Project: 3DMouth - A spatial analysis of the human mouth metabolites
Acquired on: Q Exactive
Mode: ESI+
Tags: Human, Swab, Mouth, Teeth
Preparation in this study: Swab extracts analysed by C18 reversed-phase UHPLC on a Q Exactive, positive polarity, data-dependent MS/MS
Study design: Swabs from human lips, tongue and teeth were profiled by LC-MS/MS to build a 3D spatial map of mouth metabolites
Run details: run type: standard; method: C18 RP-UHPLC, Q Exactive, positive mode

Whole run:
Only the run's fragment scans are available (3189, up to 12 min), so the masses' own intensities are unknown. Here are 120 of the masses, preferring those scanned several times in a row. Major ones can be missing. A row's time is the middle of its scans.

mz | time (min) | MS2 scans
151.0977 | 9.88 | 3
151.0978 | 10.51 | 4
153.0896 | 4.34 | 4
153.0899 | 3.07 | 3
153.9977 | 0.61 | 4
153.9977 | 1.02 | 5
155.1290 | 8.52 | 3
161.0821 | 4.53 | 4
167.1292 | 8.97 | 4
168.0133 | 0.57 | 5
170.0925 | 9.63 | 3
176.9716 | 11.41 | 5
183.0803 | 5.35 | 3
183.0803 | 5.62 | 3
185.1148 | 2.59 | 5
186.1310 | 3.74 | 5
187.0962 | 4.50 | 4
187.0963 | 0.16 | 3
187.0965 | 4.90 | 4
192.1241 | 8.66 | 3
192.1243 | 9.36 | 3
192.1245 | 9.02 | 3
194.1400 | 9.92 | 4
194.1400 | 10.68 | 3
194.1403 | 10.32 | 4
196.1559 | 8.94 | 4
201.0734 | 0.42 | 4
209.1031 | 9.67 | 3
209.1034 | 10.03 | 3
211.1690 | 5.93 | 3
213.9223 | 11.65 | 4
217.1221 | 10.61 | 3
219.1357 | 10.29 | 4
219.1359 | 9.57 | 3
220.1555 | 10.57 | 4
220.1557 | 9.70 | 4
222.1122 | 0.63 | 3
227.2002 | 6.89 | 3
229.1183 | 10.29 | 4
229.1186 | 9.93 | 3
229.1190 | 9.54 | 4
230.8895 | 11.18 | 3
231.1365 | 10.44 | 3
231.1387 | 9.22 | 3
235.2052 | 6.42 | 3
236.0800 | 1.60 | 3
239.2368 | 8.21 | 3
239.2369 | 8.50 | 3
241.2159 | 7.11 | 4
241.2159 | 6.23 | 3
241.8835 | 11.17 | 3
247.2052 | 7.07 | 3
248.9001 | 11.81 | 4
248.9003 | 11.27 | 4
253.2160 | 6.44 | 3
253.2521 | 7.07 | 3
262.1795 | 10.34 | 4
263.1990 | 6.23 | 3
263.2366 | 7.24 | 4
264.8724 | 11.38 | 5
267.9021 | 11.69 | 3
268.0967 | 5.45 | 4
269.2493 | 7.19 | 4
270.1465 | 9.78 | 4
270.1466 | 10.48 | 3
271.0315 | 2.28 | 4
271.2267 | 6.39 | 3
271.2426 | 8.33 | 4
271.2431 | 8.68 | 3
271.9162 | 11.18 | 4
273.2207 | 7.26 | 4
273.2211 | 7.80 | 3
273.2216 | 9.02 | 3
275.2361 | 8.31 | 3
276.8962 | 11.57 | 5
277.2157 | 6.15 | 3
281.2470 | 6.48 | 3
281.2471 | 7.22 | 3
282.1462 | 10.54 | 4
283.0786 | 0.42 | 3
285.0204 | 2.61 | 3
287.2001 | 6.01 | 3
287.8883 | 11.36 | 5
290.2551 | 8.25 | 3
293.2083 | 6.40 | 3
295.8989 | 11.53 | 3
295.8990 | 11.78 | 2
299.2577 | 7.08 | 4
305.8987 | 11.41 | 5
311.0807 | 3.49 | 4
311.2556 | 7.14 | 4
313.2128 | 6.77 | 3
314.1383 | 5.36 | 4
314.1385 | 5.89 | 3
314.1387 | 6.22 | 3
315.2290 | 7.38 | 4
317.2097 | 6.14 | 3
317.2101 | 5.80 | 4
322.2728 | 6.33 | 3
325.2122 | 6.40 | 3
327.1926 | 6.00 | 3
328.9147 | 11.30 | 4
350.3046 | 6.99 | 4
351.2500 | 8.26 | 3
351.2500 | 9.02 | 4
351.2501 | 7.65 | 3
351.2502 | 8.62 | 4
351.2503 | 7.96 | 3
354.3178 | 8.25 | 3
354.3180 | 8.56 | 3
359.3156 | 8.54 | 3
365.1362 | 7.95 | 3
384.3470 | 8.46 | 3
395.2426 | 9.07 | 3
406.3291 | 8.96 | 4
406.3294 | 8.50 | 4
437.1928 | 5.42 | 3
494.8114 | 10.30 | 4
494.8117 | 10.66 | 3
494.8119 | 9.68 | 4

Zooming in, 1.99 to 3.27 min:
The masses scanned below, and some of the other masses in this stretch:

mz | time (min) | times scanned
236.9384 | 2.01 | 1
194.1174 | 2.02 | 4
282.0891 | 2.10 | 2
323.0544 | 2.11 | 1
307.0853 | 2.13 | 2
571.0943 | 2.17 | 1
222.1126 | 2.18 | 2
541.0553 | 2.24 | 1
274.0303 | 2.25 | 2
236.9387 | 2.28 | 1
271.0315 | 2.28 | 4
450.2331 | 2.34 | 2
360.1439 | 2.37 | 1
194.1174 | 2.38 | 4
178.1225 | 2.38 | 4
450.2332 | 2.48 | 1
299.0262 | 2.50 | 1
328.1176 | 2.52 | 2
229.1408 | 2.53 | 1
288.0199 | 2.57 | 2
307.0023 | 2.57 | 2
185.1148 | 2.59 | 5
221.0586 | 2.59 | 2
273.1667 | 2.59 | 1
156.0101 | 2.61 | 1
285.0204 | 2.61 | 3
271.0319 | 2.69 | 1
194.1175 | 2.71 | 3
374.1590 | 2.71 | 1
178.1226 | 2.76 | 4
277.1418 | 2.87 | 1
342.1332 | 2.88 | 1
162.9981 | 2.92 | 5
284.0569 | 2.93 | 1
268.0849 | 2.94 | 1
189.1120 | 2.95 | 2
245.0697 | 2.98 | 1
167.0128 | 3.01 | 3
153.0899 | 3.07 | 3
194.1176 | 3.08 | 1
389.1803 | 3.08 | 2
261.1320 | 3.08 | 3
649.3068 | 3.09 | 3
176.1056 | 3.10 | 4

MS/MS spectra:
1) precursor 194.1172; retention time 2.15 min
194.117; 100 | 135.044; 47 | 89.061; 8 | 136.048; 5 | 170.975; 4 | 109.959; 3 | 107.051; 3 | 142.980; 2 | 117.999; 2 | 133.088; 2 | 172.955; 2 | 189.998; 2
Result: Ion formula C11H16NO2+; adduct and structure open. (p = 0.99).
Peak formulas, by exact mass: 135.044 C8H7O2+ (C3H9N lost); 194.117 C11H16NO2+ precursor

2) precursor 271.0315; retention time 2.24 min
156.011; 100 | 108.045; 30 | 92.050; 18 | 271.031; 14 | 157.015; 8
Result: Putatively sulfamethizole (C9H10N4O2S2, [M+H]+): Cc1nnc(NS(=O)(=O)c2ccc(N)cc2)s1.
Peak formulas, by exact mass: 92.050 C6H6N+ (piece *c1ccc(N)cc1); 108.045 C6H6NO+; 156.011 C6H6NO2S+ (piece *S(=O)(=O)c1ccc(N)cc1); 271.031 C9H11N4O2S2+ precursor

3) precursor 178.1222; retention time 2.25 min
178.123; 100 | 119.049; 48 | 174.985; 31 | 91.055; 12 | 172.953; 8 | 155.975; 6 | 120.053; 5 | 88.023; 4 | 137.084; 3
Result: Ion formula C11H16NO+; adduct and structure open. (p = 1.00).
Peak formulas, by exact mass: 91.055 C7H7+ (C4H9NO lost); 119.049 C8H7O+ (C3H9N lost); 178.123 C11H16NO+ precursor

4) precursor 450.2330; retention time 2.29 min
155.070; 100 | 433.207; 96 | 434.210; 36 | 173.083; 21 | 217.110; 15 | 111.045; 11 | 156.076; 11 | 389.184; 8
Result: Ion formula C20H36NO10+; adduct and structure open. (p = 0.99). Class: Carboxylic acids and derivatives.
Peak formulas, by exact mass: 111.045 C6H7O2+; 155.070 C8H11O3+; 173.083 C11H11NO+•; 217.110 C13H15NO2+•; 389.184 C18H29O9+ (C2H7NO lost); 433.207 C20H33O10+ (NH3 lost)

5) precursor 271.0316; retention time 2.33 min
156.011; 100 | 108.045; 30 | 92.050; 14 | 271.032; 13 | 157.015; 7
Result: Neutral formula C9H10N4O2S2 ([M+H]+); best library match sulfamethizole, SMILES Cc1nnc(NS(=O)(=O)c2ccc(N)cc2)s1. A positional isomer or stereoisomer could give the same spectrum.
Peak formulas, by exact mass: 92.050 C6H6N+ (piece *c1ccc(N)cc1); 108.045 C6H6NO+; 156.011 C6H6NO2S+ (piece *S(=O)(=O)c1ccc(N)cc1); 271.032 C9H11N4O2S2+ precursor

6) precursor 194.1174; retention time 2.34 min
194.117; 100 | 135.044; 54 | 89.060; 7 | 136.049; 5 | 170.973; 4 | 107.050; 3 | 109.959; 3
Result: Ion formula C11H16NO2+; adduct and structure open. (p = 0.99).
Peak formulas, by exact mass: 107.050 C7H7O+ (C4H9NO lost); 135.044 C8H7O2+ (C3H9N lost); 194.117 C11H16NO2+ precursor

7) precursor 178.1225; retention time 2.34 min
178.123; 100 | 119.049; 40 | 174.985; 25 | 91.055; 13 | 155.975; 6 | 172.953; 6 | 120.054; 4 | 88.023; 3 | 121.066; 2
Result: Ion formula C11H16NO+; adduct and structure open. (p = 1.00).
Peak formulas, by exact mass: 91.055 C7H7+ (C4H9NO lost); 119.049 C8H7O+ (C3H9N lost); 121.066 C8H9O+ (C3H7N lost); 178.123 C11H16NO+ precursor

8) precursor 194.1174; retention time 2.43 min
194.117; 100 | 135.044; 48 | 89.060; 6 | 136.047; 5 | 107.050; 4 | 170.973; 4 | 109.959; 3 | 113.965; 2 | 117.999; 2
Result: Ion formula C11H16NO2+; adduct and structure open. (p = 0.99).
Peak formulas, by exact mass: 107.050 C7H7O+ (C4H9NO lost); 135.044 C8H7O2+ (C3H9N lost); 194.117 C11H16NO2+ precursor

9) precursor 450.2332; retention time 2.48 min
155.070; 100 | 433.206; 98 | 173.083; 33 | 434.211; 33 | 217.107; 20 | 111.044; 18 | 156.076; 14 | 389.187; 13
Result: Ion formula C20H36NO10+; adduct and structure open. (p = 0.99).
Peak formulas, by exact mass: 111.044 C6H7O2+; 155.070 C8H11O3+; 173.083 C11H11NO+•; 217.107 C10H17O5+; 433.206 C20H33O10+ (NH3 lost)

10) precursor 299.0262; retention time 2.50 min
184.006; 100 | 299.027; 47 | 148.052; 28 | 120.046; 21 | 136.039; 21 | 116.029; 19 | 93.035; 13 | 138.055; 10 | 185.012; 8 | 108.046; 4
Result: Ion C10H11N4O3S2+, likely [M+H]+ of C10H10N4O3S2; structure open. (p = 1.00). Class: Benzene and substituted derivatives.
Structure candidates for C10H10N4O3S2 [M+H]+, most likely first: Cc1nnc(NS(=O)(=O)c2ccc(NC=O)cc2)s1 (in silico) (22%); something else (78%)
Peak formulas, by exact mass: 108.046 C6H6NO+; 136.039 C7H6NO2+; 138.055 C7H8NO2+; 184.006 C7H6NO3S+; 299.027 C10H11N4O3S2+ precursor

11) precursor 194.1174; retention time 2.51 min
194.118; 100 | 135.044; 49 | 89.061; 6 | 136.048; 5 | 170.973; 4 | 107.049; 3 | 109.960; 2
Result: Ion formula C11H16NO2+; adduct and structure open. (p = 0.99).
Peak formulas, by exact mass: 107.049 C7H7O+ (C4H9NO lost); 135.044 C8H7O2+ (C3H9N lost); 194.118 C11H16NO2+ precursor

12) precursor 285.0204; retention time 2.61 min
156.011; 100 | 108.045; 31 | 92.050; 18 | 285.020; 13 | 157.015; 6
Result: Level 2: Sulfachloropyridazine | C10H9ClN4O2S | [M+H]+ | c1cc(S(=O)(=O)Nc2ccc(Cl)nn2)ccc1N Alternative with the same formula: Sulfaclozine (Nc1ccc(S(=O)(=O)Nc2cncc(Cl)n2)cc1).
Peak formulas, by exact mass: 92.050 C6H6N+; 108.045 C6H6NO+; 156.011 C6H6NO2S+; 285.020 C10H10ClN4O2S+ precursor

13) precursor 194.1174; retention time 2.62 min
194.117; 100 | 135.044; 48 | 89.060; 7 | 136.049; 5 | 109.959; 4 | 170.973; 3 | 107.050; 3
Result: Ion formula C11H16NO2+; adduct and structure open. (p = 0.99).
Peak formulas, by exact mass: 107.050 C7H7O+ (C4H9NO lost); 135.044 C8H7O2+ (C3H9N lost); 194.117 C11H16NO2+ precursor

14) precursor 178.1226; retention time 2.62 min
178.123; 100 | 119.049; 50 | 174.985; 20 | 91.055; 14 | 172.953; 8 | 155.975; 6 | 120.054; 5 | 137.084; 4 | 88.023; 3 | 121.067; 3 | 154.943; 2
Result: Ion formula C11H16NO+; adduct and structure open. (p = 1.00).
Peak formulas, by exact mass: 91.055 C7H7+ (C4H9NO lost); 119.049 C8H7O+ (C3H9N lost); 178.123 C11H16NO+ precursor

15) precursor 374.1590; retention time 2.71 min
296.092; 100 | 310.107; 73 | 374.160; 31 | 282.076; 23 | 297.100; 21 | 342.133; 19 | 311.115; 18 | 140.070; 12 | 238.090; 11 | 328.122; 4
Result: Ion C20H24NO6+, likely [M+H]+ of C20H23NO6; structure open. (p = 0.95).
Peak formulas, by exact mass: 296.092 C17H14NO4+; 297.100 C17H15NO4+•; 310.107 C18H16NO4+; 311.115 C18H17NO4+•; 342.133 C19H20NO5+ (CH4O lost); 374.160 C20H24NO6+ precursor

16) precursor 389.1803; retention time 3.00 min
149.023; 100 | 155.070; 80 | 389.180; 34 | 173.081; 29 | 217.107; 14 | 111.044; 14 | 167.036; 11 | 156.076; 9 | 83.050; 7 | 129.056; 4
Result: Tentatively 1,4,7,14,17-pentaoxacyclotricosane-8,13,18,23-tetrone, O=C1CCCCC(=O)OCCOC(=O)CCCCC(=O)OCCOCCO1 (C18H28O9, [M+H]+). (p = 0.65).
Structure candidates for C18H28O9 [M+H]+, most likely first: 1,4,7,14,17-pentaoxacyclotricosane-8,13,18,23-tetrone, O=C1CCCCC(=O)OCCOC(=O)CCCCC(=O)OCCOCCO1 (65%); something else (35%)
Peak formulas, by exact mass: 83.050 C5H7O+; 111.044 C6H7O2+; 149.023 C8H5O3+; 155.070 C8H11O3+; 173.081 C8H13O4+; 217.107 C10H17O5+; 389.180 C18H29O9+ precursor

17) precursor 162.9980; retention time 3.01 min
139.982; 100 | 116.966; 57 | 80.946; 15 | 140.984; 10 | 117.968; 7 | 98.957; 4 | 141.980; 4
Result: Likely inorganic or metal-containing ion. (p = 0.80)

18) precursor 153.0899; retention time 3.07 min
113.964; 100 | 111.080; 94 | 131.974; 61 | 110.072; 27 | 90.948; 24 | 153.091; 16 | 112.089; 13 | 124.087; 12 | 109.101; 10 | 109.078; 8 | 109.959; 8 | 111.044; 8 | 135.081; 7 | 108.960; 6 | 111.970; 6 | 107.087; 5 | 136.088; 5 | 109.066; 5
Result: Likely inorganic or metal-containing ion. This scan alone may not settle the call. (p = 0.78)

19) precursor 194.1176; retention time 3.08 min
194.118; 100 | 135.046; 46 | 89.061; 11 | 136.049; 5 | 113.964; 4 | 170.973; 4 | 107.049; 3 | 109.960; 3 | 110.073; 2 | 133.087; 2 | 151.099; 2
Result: Ion formula C11H16NO2+; adduct and structure open. This scan alone may not settle the call.

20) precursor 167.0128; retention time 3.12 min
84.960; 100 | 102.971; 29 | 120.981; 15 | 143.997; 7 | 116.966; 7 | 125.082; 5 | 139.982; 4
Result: Likely inorganic or metal-containing ion. (p = 0.80)

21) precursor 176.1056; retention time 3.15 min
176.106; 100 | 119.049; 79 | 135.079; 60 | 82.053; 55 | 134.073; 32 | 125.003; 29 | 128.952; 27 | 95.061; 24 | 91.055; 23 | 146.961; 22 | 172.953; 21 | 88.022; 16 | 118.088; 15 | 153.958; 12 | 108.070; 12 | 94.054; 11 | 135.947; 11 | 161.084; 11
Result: Low-mass fragments fit 91.055 C7H7+.

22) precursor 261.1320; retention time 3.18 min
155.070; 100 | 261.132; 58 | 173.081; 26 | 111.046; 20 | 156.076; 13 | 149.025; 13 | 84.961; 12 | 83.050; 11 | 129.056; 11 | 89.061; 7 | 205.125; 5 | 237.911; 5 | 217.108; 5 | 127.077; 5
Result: Probably not a sample metabolite as such: magnesium adduct ion, MgC12H19N3O2+. (p = 0.65)

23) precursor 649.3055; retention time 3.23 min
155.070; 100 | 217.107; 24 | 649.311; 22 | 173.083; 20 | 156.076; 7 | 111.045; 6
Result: Ion formula probably C30H49O15+. (p = 0.66).
Structure candidates for C30H48O15 [M+H]+, most likely first: O=C1CCCCC(=O)OCCOCCOC(=O)CCCCC(=O)OCCOCCOC(=O)CCCCC(=O)OCCOCCO1 (in silico) (22%); something else (78%)
Peak formulas, by exact mass: 111.045 C6H7O2+; 155.070 C8H11O3+; 217.107 C10H17O5+; 649.311 C30H49O15+ precursor

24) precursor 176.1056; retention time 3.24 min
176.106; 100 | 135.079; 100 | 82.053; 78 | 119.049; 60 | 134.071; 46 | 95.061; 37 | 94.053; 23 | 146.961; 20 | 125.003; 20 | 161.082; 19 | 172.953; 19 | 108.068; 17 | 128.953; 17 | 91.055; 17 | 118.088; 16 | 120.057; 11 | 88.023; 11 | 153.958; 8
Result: Low-mass fragments fit 134.071 C7H8N3+, 118.088 C5H12NO2+, 91.055 C7H7+.

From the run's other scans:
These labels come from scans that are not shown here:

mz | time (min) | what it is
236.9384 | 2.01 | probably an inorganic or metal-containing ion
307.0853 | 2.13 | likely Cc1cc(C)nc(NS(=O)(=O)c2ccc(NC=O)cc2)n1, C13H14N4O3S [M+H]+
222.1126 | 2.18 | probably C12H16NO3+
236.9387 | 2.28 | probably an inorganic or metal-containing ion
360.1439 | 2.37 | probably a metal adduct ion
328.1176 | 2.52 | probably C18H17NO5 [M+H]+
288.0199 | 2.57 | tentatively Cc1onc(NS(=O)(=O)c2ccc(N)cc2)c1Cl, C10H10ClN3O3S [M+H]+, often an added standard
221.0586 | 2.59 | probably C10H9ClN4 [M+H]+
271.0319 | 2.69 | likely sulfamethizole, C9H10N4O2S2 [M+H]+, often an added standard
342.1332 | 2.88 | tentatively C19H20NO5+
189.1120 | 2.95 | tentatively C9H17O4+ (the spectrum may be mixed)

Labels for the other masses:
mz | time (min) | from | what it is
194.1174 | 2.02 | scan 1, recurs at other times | C11H16NO2+ (perhaps background, or a peak's tail)
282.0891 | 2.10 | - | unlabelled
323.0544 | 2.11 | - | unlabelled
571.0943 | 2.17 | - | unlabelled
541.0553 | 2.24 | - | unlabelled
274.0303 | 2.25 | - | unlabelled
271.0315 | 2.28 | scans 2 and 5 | putatively sulfamethizole, C9H10N4O2S2 [M+H]+, often an added standard
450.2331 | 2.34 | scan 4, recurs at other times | C20H36NO10+ (perhaps background, or a peak's tail)
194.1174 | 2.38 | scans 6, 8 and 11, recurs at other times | C11H16NO2+ (perhaps background, or a peak's tail)
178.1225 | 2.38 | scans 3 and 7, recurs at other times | C11H16NO+ (perhaps background, or a peak's tail)
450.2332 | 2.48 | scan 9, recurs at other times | C20H36NO10+ (perhaps background, or a peak's tail)
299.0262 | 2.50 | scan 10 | probably C10H10N4O3S2 [M+H]+
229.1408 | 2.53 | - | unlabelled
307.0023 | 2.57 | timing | probably [M+Na]+ of the molecule that gives 285.0204 (putatively Sulfachloropyridazine or an isomer), often an added standard
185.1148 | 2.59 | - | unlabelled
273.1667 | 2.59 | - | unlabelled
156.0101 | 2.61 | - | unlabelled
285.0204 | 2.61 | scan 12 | putatively Sulfachloropyridazine or an isomer, C10H9ClN4O2S [M+H]+, often an added standard
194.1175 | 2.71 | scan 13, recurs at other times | C11H16NO2+ (perhaps background, or a peak's tail)
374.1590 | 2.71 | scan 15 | probably C20H23NO6 [M+H]+
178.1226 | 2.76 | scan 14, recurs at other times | C11H16NO+ (perhaps background, or a peak's tail)
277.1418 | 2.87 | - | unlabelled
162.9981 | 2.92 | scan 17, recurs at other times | probably an inorganic or metal-containing ion (perhaps background, or a peak's tail)
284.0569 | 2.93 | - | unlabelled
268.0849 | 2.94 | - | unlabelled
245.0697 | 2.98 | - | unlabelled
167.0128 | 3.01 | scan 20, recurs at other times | probably an inorganic or metal-containing ion (perhaps background, or a peak's tail)
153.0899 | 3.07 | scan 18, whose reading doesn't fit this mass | unlabelled
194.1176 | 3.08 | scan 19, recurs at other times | probably C11H16NO2+ (perhaps background, or a peak's tail)
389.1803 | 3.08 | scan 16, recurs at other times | tentatively 1,4,7,14,17-pentaoxacyclotricosane-8,13,18,23-tetrone, C18H28O9 [M+H]+, usually a lab contaminant (perhaps background, or a peak's tail)
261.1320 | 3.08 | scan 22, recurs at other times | probably a magnesium adduct ion (perhaps background, or a peak's tail)
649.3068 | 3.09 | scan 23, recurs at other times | tentatively C30H49O15+ (perhaps background, or a peak's tail)
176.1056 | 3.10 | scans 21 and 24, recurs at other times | unlabelled (perhaps background, or a peak's tail)

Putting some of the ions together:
- At 2.61 min, 2 masses probably come from one molecule, putatively Sulfachloropyridazine or an isomer (C10H9ClN4O2S), often an added standard: 285.0204 [M+H]+ and 307.0023 [M+Na]+.